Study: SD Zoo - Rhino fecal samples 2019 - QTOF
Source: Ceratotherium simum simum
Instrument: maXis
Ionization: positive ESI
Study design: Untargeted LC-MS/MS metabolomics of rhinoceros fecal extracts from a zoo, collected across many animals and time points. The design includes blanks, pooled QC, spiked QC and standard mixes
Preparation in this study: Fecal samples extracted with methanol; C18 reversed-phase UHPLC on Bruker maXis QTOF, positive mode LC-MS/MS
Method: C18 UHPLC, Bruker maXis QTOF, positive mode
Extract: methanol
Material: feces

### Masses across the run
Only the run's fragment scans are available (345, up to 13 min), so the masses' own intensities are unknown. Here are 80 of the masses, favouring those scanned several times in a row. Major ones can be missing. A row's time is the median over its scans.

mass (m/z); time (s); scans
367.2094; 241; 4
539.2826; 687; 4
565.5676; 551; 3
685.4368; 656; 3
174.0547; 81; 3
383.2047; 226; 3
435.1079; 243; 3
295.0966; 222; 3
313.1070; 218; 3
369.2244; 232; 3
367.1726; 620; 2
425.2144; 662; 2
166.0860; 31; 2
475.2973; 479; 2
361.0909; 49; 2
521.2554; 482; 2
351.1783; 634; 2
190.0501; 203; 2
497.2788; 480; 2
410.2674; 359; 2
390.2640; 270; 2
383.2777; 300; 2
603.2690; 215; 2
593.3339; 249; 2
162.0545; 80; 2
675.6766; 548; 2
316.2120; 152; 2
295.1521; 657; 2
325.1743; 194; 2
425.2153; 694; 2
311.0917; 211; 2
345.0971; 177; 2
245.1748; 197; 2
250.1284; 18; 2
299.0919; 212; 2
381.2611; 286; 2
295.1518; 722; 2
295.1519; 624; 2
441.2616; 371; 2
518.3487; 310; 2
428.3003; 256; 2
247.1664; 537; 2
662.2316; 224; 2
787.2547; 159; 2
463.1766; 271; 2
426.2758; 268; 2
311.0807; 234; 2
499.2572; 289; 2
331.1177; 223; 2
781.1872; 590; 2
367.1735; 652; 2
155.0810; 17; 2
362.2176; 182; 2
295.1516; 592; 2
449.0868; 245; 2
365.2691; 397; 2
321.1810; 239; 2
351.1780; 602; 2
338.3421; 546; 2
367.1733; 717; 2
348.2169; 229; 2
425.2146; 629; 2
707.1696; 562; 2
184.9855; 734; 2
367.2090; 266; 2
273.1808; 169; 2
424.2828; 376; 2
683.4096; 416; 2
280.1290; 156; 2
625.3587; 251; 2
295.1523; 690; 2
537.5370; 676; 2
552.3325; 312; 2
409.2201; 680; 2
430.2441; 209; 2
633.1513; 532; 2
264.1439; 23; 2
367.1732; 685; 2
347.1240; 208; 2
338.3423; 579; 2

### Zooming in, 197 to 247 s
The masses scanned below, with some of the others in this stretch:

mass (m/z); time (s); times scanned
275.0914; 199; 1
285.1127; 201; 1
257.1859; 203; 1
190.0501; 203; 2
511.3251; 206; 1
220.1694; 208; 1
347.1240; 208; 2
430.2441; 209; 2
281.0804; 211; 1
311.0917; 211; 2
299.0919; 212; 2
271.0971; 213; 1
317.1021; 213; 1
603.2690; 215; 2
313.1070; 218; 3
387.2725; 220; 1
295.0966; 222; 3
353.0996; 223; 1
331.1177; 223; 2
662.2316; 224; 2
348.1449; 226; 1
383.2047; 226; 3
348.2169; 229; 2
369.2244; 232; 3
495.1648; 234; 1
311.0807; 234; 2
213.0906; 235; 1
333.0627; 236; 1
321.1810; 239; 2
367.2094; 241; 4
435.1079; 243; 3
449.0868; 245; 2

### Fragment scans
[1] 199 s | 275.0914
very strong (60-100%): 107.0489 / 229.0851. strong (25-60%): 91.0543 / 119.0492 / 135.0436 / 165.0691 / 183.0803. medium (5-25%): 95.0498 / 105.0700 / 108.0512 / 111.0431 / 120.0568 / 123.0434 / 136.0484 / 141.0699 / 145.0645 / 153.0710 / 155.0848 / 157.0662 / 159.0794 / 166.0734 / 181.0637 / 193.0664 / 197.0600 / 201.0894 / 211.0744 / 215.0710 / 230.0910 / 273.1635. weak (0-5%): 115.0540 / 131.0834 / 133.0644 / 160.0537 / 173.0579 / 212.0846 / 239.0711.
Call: C15H15O5+; most likely C15H14O5 as [M+H]+. No structure assigned. Estimated probability 0.98.
Structure candidates for C15H14O5 [M+H]+, most likely first: O=C(O)C(Cc1ccc(O)cc1)c1cc(O)cc(O)c1 (in silico): 0.06; 3-(2,4-dihydroxyphenyl)-2-(4-hydroxyphenyl)propanoic acid, O=C(O)C(Cc1ccc(O)cc1O)c1ccc(O)cc1: 0.03; O=C(O)C(Cc1cccc(O)c1)c1cc(O)cc(O)c1 (in silico): 0.03; not listed: 0.88
Fragment ions: m/z 91.0543 C7H7+; m/z 95.0498 C6H7O+; m/z 105.0700 C8H9+; m/z 107.0489 C7H7O+; m/z 111.0431 C6H7O2+; m/z 115.0540 C9H7+; m/z 119.0492 C8H7O+; m/z 123.0434 C7H7O2+; m/z 133.0644 C9H9O+; m/z 135.0436 C8H7O2+; m/z 141.0699 C11H9+; m/z 145.0645 C10H9O+; m/z 155.0848 C12H11+; m/z 159.0794 C11H11O+; m/z 165.0691 C13H9+; m/z 181.0637 C13H9O+ (loss of C2H6O4); m/z 183.0803 C13H11O+ (loss of C2H4O4); m/z 197.0600 C13H9O2+ (loss of C2H6O3); m/z 201.0894 C13H13O2+ (loss of C2H2O3); m/z 211.0744 C14H11O2+ (loss of CH2O2 + H2O); m/z 215.0710 C13H11O3+ (loss of C2H4O2); m/z 229.0851 C14H13O3+ (loss of CH2O2); m/z 239.0711 C15H11O3+ (loss of 2 H2O)

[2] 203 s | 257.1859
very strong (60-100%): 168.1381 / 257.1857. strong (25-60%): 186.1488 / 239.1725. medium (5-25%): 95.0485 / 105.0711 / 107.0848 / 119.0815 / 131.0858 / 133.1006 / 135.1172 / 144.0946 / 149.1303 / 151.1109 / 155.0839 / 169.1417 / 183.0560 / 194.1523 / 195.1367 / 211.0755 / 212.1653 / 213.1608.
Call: Ion formula probably C13H25N2O3+. Estimated probability 0.76.
Fragment ions: m/z 95.0485 C6H7O+; m/z 107.0848 C8H11+; m/z 119.0815 C4H11N2O2+; m/z 131.0858 C10H11+; m/z 133.1006 C10H13+; m/z 135.1172 C10H15+; m/z 151.1109 C10H15O+; m/z 168.1381 C10H18NO+ (loss of C3H7NO2); m/z 186.1488 C10H20NO2+ (loss of C3H5NO); m/z 194.1523 C12H20NO+ (loss of CH5NO2); m/z 195.1367 C12H19O2+ (loss of CH6N2O); m/z 212.1653 C12H22NO2+ (loss of CH3NO); m/z 213.1608 C11H21N2O2+ (loss of C2H4O); m/z 257.1857 C13H25N2O3+ (precursor)

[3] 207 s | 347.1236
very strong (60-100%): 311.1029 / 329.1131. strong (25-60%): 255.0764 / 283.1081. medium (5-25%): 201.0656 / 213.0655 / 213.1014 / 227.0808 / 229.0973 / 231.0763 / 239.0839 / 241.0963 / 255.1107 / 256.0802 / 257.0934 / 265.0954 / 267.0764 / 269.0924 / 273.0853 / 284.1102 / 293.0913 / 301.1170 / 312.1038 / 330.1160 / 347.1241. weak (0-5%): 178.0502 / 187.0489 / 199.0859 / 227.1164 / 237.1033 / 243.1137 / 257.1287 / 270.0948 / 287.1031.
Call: C17H19N2O6+; most likely C17H18N2O6 as [M+H]+. No structure assigned. Estimated probability 0.95.
Fragment ions: m/z 178.0502 C9H8NO3+; m/z 187.0489 C10H7N2O2+; m/z 199.0859 C12H11N2O+; m/z 201.0656 C11H9N2O2+; m/z 213.0655 C12H9N2O2+; m/z 213.1014 C13H13N2O+; m/z 227.0808 C13H11N2O2+; m/z 227.1164 C14H15N2O+; m/z 229.0973 C13H13N2O2+; m/z 231.0763 C12H11N2O3+; m/z 237.1033 C15H13N2O+; m/z 241.0963 C14H13N2O2+; m/z 243.1137 C14H15N2O2+; m/z 255.0764 C14H11N2O3+ (loss of C3H8O3); m/z 255.1107 C15H15N2O2+ (loss of C2H4O4); m/z 257.0934 C14H13N2O3+ (loss of C3H6O3); m/z 257.1287 C15H17N2O2+ (loss of C2H2O4); m/z 265.0954 C16H13N2O2+; m/z 267.0764 C15H11N2O3+; m/z 269.0924 C15H13N2O3+ (loss of C2H6O3); m/z 273.0853 C14H13N2O4+ (loss of C3H6O2); m/z 283.1081 C16H15N2O3+ (loss of CH2O2 + H2O); m/z 287.1031 C15H15N2O4+ (loss of C2H4O2); m/z 293.0913 C17H13N2O3+ (loss of 3 H2O); m/z 301.1170 C16H17N2O4+ (loss of CH2O2); m/z 311.1029 C17H15N2O4+ (loss of 2 H2O); m/z 329.1131 C17H17N2O5+ (loss of H2O); m/z 347.1241 C17H19N2O6+ (precursor)

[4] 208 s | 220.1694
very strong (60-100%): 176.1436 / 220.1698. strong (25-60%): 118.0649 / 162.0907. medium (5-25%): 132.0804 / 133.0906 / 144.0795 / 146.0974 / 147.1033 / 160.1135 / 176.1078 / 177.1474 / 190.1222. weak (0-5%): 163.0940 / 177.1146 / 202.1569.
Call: C14H22NO+; most likely C14H21NO as [M+H]+. No structure assigned. Estimated probability 0.96.
Structure candidates for C14H21NO [M+H]+, most likely first: 4-(4-butylphenyl)morpholine, CCCCc1ccc(N2CCOCC2)cc1: 0.14; 4-[4-(2-methylpropyl)phenyl]morpholine, CC(C)Cc1ccc(N2CCOCC2)cc1: 0.05; 4-[3-(2-methylpropyl)phenyl]morpholine, CC(C)Cc1cccc(N2CCOCC2)c1: 0.04; not listed: 0.77
Fragment ions: m/z 118.0649 C8H8N+; m/z 132.0804 C9H10N+ (loss of C5H12O); m/z 146.0974 C10H12N+ (loss of C4H10O); m/z 162.0907 C10H12NO+ (loss of C4H10); m/z 176.1078 C11H14NO+ (loss of C3H8); m/z 176.1436 C12H18N+ (loss of C2H4O); m/z 190.1222 C12H16NO+ (loss of C2H6); m/z 220.1698 C14H22NO+ (precursor)

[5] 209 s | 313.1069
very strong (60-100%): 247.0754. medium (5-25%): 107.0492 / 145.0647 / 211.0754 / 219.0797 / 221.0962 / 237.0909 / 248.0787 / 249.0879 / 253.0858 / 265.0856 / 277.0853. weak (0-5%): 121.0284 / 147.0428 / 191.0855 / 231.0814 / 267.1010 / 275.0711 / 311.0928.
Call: The ion is C18H17O5+. Estimated probability 1.00.
Fragment ions: m/z 107.0492 C7H7O+; m/z 121.0284 C7H5O2+; m/z 145.0647 C10H9O+; m/z 147.0428 C9H7O2+; m/z 191.0855 C15H11+; m/z 211.0754 C14H11O2+; m/z 219.0797 C16H11O+ (loss of C2H6O4); m/z 221.0962 C16H13O+ (loss of C2H4O4); m/z 231.0814 C17H11O+; m/z 237.0909 C16H13O2+ (loss of C2H4O3); m/z 247.0754 C17H11O2+; m/z 253.0858 C16H13O3+ (loss of C2H4O2); m/z 265.0856 C17H13O3+ (loss of CH4O2); m/z 267.1010 C17H15O3+ (loss of CH2O2); m/z 277.0853 C18H13O3+ (loss of 2 H2O)

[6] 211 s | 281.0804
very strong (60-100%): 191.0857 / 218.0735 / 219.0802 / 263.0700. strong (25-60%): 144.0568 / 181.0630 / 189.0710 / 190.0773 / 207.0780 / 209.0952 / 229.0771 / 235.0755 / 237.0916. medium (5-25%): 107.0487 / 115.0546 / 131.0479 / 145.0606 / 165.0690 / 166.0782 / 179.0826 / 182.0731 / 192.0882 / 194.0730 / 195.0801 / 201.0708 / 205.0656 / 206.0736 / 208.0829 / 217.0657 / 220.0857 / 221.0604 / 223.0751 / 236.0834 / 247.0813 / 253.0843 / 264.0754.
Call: The ion is C17H13O4+. Estimated probability 1.00.
Fragment ions: m/z 107.0487 C7H7O+; m/z 115.0546 C9H7+; m/z 131.0479 C9H7O+; m/z 165.0690 C13H9+; m/z 189.0710 C15H9+ (loss of C2H4O4); m/z 191.0857 C15H11+ (loss of C2H2O4); m/z 195.0801 C14H11O+ (loss of C3H2O3); m/z 201.0708 C16H9+ (loss of CH4O4); m/z 205.0656 C15H9O+ (loss of C2H4O3); m/z 209.0952 C15H13O+ (loss of C2O3); m/z 217.0657 C16H9O+ (loss of CH2O2 + H2O); m/z 219.0802 C16H11O+ (loss of CH2O3); m/z 221.0604 C15H9O2+ (loss of C2H4O2); m/z 223.0751 C15H11O2+ (loss of C2H2O2); m/z 235.0755 C16H11O2+ (loss of CH2O2); m/z 237.0916 C16H13O2+ (loss of CO2); m/z 253.0843 C16H13O3+ (loss of CO); m/z 263.0700 C17H11O3+ (loss of H2O)

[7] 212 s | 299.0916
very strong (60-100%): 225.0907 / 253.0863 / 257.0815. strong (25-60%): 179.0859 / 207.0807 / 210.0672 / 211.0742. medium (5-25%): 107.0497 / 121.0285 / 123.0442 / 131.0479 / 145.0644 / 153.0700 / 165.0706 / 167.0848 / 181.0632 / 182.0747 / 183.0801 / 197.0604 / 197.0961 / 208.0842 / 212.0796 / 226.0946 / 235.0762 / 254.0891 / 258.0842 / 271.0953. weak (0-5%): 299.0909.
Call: The ion is C17H15O5+. Estimated probability 1.00.
Fragment ions: m/z 107.0497 C7H7O+; m/z 121.0285 C7H5O2+; m/z 123.0442 C7H7O2+; m/z 131.0479 C9H7O+; m/z 145.0644 C10H9O+; m/z 153.0700 C12H9+; m/z 165.0706 C13H9+; m/z 167.0848 C13H11+; m/z 179.0859 C14H11+; m/z 181.0632 C13H9O+; m/z 183.0801 C13H11O+; m/z 197.0604 C13H9O2+; m/z 197.0961 C14H13O+; m/z 207.0807 C15H11O+ (loss of C2H4O4); m/z 211.0742 C14H11O2+ (loss of C3H4O3); m/z 225.0907 C15H13O2+ (loss of C2H2O3); m/z 235.0762 C16H11O2+ (loss of CH2O2 + H2O); m/z 253.0863 C16H13O3+ (loss of CH2O2); m/z 257.0815 C15H13O4+ (loss of C2H2O); m/z 271.0953 C16H15O4+ (loss of CO); m/z 299.0909 C17H15O5+ (precursor)

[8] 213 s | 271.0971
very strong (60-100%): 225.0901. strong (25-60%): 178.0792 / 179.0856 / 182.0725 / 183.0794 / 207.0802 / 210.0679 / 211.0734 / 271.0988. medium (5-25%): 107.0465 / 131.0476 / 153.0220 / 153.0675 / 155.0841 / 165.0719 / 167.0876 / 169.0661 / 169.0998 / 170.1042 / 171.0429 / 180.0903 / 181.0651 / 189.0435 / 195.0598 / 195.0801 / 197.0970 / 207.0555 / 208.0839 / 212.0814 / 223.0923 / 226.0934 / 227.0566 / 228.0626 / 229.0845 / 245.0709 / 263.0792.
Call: The ion is C16H15O4+. Estimated probability 1.00.
Fragment ions: m/z 131.0476 C9H7O+; m/z 155.0841 C12H11+; m/z 169.0998 C13H13+; m/z 171.0429 C11H7O2+; m/z 179.0856 C14H11+ (loss of C2H4O4); m/z 181.0651 C13H9O+ (loss of C3H6O3); m/z 183.0794 C13H11O+ (loss of C3H4O3); m/z 195.0801 C14H11O+ (loss of C2H4O3); m/z 197.0970 C14H13O+ (loss of C2H2O3); m/z 207.0802 C15H11O+ (loss of CH2O2 + H2O); m/z 211.0734 C14H11O2+ (loss of C2H4O2); m/z 225.0901 C15H13O2+ (loss of CH2O2); m/z 229.0845 C14H13O3+ (loss of C2H2O); m/z 271.0988 C16H15O4+ (precursor)

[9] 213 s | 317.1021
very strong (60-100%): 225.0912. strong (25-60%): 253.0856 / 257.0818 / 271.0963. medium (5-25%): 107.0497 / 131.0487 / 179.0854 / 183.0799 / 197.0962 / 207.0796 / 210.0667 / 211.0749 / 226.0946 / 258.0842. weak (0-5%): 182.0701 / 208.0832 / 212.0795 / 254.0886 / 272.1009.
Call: C17H17O6+; most likely C17H16O6 as [M+H]+. No structure assigned. Estimated probability 0.95.
Structure candidates for C17H16O6 [M+H]+, most likely first: O=C(O)Cc1cc(Cc2ccc(O)c(CC(=O)O)c2)ccc1O: 0.08; O=C(O)CCc1ccc(O)c(-c2cc(CC(=O)O)ccc2O)c1 (in silico): 0.03; not listed: 0.89
Fragment ions: m/z 107.0497 C7H7O+; m/z 131.0487 C9H7O+; m/z 179.0854 C14H11+; m/z 183.0799 C13H11O+; m/z 197.0962 C14H13O+; m/z 207.0796 C15H11O+; m/z 211.0749 C14H11O2+; m/z 225.0912 C15H13O2+ (loss of C2H4O4); m/z 253.0856 C16H13O3+ (loss of CH2O2 + H2O); m/z 257.0818 C15H13O4+ (loss of C2H4O2); m/z 271.0963 C16H15O4+ (loss of CH2O2)

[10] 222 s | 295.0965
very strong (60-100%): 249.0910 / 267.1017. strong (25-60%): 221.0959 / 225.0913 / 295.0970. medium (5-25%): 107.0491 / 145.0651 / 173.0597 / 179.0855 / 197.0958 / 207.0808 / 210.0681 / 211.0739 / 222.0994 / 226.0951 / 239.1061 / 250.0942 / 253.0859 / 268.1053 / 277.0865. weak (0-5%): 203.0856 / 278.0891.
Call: The ion is C18H15O4+. Estimated probability 1.00.
Fragment ions: m/z 107.0491 C7H7O+; m/z 145.0651 C10H9O+; m/z 173.0597 C11H9O2+; m/z 179.0855 C14H11+; m/z 197.0958 C14H13O+ (loss of C4H2O3); m/z 203.0856 C16H11+ (loss of C2H4O4); m/z 207.0808 C15H11O+ (loss of C3H4O3); m/z 221.0959 C16H13O+ (loss of C2H2O3); m/z 225.0913 C15H13O2+ (loss of C3H2O2); m/z 239.1061 C16H15O2+ (loss of C2O2); m/z 249.0910 C17H13O2+ (loss of CH2O2); m/z 253.0859 C16H13O3+ (loss of C2H2O); m/z 267.1017 C17H15O3+ (loss of CO); m/z 277.0865 C18H13O3+ (loss of H2O); m/z 295.0970 C18H15O4+ (precursor)

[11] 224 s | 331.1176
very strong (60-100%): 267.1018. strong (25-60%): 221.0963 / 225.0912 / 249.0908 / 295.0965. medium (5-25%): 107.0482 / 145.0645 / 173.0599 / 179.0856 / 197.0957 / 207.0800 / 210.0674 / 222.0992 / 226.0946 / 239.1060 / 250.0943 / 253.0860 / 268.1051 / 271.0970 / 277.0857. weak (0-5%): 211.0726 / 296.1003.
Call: C18H19O6+; most likely C18H18O6 as [M+H]+. No structure assigned. Estimated probability 1.00.
Fragment ions: m/z 107.0482 C7H7O+; m/z 145.0645 C10H9O+; m/z 173.0599 C11H9O2+; m/z 179.0856 C14H11+; m/z 197.0957 C14H13O+; m/z 207.0800 C15H11O+; m/z 221.0963 C16H13O+; m/z 225.0912 C15H13O2+; m/z 239.1060 C16H15O2+ (loss of C2H4O4); m/z 249.0908 C17H13O2+; m/z 253.0860 C16H13O3+ (loss of C2H6O3); m/z 267.1018 C17H15O3+ (loss of CH2O2 + H2O); m/z 271.0970 C16H15O4+ (loss of C2H4O2); m/z 277.0857 C18H13O3+ (loss of 3 H2O); m/z 295.0965 C18H15O4+ (loss of 2 H2O)

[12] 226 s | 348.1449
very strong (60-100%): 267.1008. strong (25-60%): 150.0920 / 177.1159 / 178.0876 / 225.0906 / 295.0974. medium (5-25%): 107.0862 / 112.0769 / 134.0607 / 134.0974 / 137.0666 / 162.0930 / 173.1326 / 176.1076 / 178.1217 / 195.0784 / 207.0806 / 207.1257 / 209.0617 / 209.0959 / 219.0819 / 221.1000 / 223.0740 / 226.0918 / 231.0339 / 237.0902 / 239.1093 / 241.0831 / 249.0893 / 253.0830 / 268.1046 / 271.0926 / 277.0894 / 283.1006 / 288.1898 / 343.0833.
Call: Comes out with scan 11, and the two masses fit one molecule, C18H18O6, as [M+H]+ there and [M+NH4]+ here. That would make the ion C18H22NO6+.
Fragment ions: m/z 107.0862 C8H11+; m/z 150.0920 C9H12NO+; m/z 173.1326 C13H17+; m/z 176.1076 C11H14NO+; m/z 178.1217 C11H16NO+; m/z 207.0806 C15H11O+; m/z 209.0959 C15H13O+; m/z 221.1000 C9H17O6+; m/z 223.0740 C15H11O2+; m/z 225.0906 C15H13O2+; m/z 237.0902 C16H13O2+; m/z 249.0893 C17H13O2+; m/z 267.1008 C17H15O3+; m/z 295.0974 C18H15O4+ (loss of 2 H2O + NH3)

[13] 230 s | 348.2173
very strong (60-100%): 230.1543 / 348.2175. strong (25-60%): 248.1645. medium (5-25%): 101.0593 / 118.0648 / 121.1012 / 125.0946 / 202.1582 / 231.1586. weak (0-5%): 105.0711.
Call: The ion is C20H30NO4+. Estimated probability 0.99.
Fragment ions: m/z 101.0593 C5H9O2+; m/z 118.0648 C8H8N+; m/z 121.1012 C9H13+; m/z 125.0946 C8H13O+; m/z 202.1582 C14H20N+; m/z 230.1543 C15H20NO+; m/z 248.1645 C15H22NO2+; m/z 348.2175 C20H30NO4+ (precursor)

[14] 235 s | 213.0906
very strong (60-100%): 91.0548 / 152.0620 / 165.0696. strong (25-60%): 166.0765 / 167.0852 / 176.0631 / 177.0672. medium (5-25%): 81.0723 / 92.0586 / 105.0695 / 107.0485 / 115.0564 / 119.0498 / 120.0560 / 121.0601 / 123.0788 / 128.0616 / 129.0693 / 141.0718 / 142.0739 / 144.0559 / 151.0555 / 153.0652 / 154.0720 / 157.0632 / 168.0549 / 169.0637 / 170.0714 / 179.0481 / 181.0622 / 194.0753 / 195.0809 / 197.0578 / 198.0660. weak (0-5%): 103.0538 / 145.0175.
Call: C14H13O2+; most likely C14H12O2 as [M+H]+. No structure assigned. Estimated probability 0.90.
Structure candidates for C14H12O2 [M+H]+, most likely first: 3-[(E)-2-(4-hydroxyphenyl)ethenyl]phenol, Oc1ccc(C=Cc2cccc(O)c2)cc1: 0.08; stilbene-4,4'-diol, Oc1ccc(C=Cc2ccc(O)cc2)cc1: 0.07; not listed: 0.85
Fragment ions: m/z 91.0548 C7H7+; m/z 103.0538 C8H7+; m/z 105.0695 C8H9+; m/z 107.0485 C7H7O+; m/z 119.0498 C8H7O+ (loss of C6H6O); m/z 129.0693 C10H9+ (loss of C4H4O2); m/z 157.0632 C11H9O+ (loss of C3H4O); m/z 165.0696 C13H9+ (loss of CH4O2); m/z 167.0852 C13H11+ (loss of CH2O2); m/z 169.0637 C12H9O+ (loss of C2H4O); m/z 179.0481 C13H7O+; m/z 195.0809 C14H11O+ (loss of H2O); m/z 197.0578 C13H9O2+ (loss of CH4)

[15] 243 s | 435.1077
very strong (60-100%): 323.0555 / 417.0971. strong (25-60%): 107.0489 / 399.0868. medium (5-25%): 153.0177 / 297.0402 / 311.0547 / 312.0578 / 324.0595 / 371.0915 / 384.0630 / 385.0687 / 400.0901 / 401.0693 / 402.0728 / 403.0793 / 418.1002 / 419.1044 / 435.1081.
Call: C24H19O8+; most likely C24H18O8 as [M+H]+. No structure assigned. Estimated probability 0.94.
Fragment ions: m/z 107.0489 C7H7O+; m/z 153.0177 C7H5O4+; m/z 297.0402 C16H9O6+; m/z 311.0547 C17H11O6+; m/z 323.0555 C18H11O6+; m/z 371.0915 C23H15O5+ (loss of CH2O2 + H2O); m/z 385.0687 C23H13O6+; m/z 399.0868 C24H15O6+ (loss of 2 H2O); m/z 403.0793 C23H15O7+ (loss of CH4O); m/z 417.0971 C24H17O7+ (loss of H2O); m/z 435.1081 C24H19O8+ (precursor)

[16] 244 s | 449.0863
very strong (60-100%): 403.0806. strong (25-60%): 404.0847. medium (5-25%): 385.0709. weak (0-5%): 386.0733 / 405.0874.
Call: C24H17O9+; most likely C24H16O9 as [M+H]+. No structure assigned. Estimated probability 0.98.
Structure candidates for C24H16O9 [M+H]+, most likely first: CC(C(=O)O)c1c(O)cc2c(c1C(=O)O)C1(OC(=O)c3ccccc31)c1ccc(O)cc1O2: 0.04; 11-O-Demethyl-6-deoxypradinone I, Cc1cc2c(c(O)c1C(=O)O)-c1c(cc3c(c1O)C(=O)c1cc(O)cc(O)c1C3=O)CC2O: 0.04; CC(C(=O)O)c1ccc2c(c1C(=O)O)C(=O)OC21c2ccc(O)cc2Oc2cc(O)ccc21: 0.04; not listed: 0.88
Fragment ions: m/z 385.0709 C23H13O6+ (loss of CH2O2 + H2O); m/z 403.0806 C23H15O7+ (loss of CH2O2)

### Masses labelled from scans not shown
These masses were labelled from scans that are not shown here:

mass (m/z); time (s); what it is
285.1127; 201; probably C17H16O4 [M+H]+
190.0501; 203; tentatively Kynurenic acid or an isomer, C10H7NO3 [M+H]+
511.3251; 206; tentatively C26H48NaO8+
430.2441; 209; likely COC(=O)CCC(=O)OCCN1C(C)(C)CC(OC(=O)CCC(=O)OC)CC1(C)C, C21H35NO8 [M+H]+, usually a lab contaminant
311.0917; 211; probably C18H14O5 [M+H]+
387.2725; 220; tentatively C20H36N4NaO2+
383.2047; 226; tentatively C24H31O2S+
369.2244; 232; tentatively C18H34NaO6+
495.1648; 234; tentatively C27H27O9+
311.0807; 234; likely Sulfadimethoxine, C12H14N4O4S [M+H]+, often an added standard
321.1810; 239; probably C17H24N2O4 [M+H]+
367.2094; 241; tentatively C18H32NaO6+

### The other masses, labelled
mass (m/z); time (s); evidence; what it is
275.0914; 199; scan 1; probably C15H14O5 [M+H]+
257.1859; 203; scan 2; tentatively C13H25N2O3+
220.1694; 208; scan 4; probably C14H21NO [M+H]+
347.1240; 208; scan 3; probably C17H18N2O6 [M+H]+
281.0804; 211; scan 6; C17H13O4+
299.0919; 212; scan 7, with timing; probably [M+H-H2O]+ of the molecule that gives 317.1021 (C17H16O6)
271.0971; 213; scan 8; C16H15O4+
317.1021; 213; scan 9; probably C17H16O6 [M+H]+
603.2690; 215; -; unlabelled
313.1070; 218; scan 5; C18H17O5+
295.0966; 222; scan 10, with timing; probably [M+H-2H2O]+ of the molecule that gives 331.1177 (C18H18O6)
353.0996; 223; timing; probably [M+Na]+ of the molecule that gives 331.1177 (C18H18O6)
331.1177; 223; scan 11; probably C18H18O6 [M+H]+
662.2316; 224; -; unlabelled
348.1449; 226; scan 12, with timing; probably [M+NH4]+ of the molecule that gives 331.1177 (C18H18O6)
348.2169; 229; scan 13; C20H30NO4+
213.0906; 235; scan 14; probably C14H12O2 [M+H]+
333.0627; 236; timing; probably [M+Na]+ of the molecule that gives 311.0807 (likely Sulfadimethoxine), often an added standard
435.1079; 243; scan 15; probably C24H18O8 [M+H]+
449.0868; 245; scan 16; probably C24H16O9 [M+H]+

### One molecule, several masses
- At 213 s, 2 masses probably come from one molecule, C17H16O6: 317.1021 [M+H]+ and 299.0919 [M+H-H2O]+.
- At 223 s, 4 masses probably come from one molecule, C18H18O6: 331.1177 [M+H]+, 353.0996 [M+Na]+, 348.1449 [M+NH4]+ and 295.0966 [M+H-2H2O]+.
- At 234 s, 2 masses probably come from one molecule, likely Sulfadimethoxine (C12H14N4O4S), often an added standard: 311.0807 [M+H]+ and 333.0627 [M+Na]+.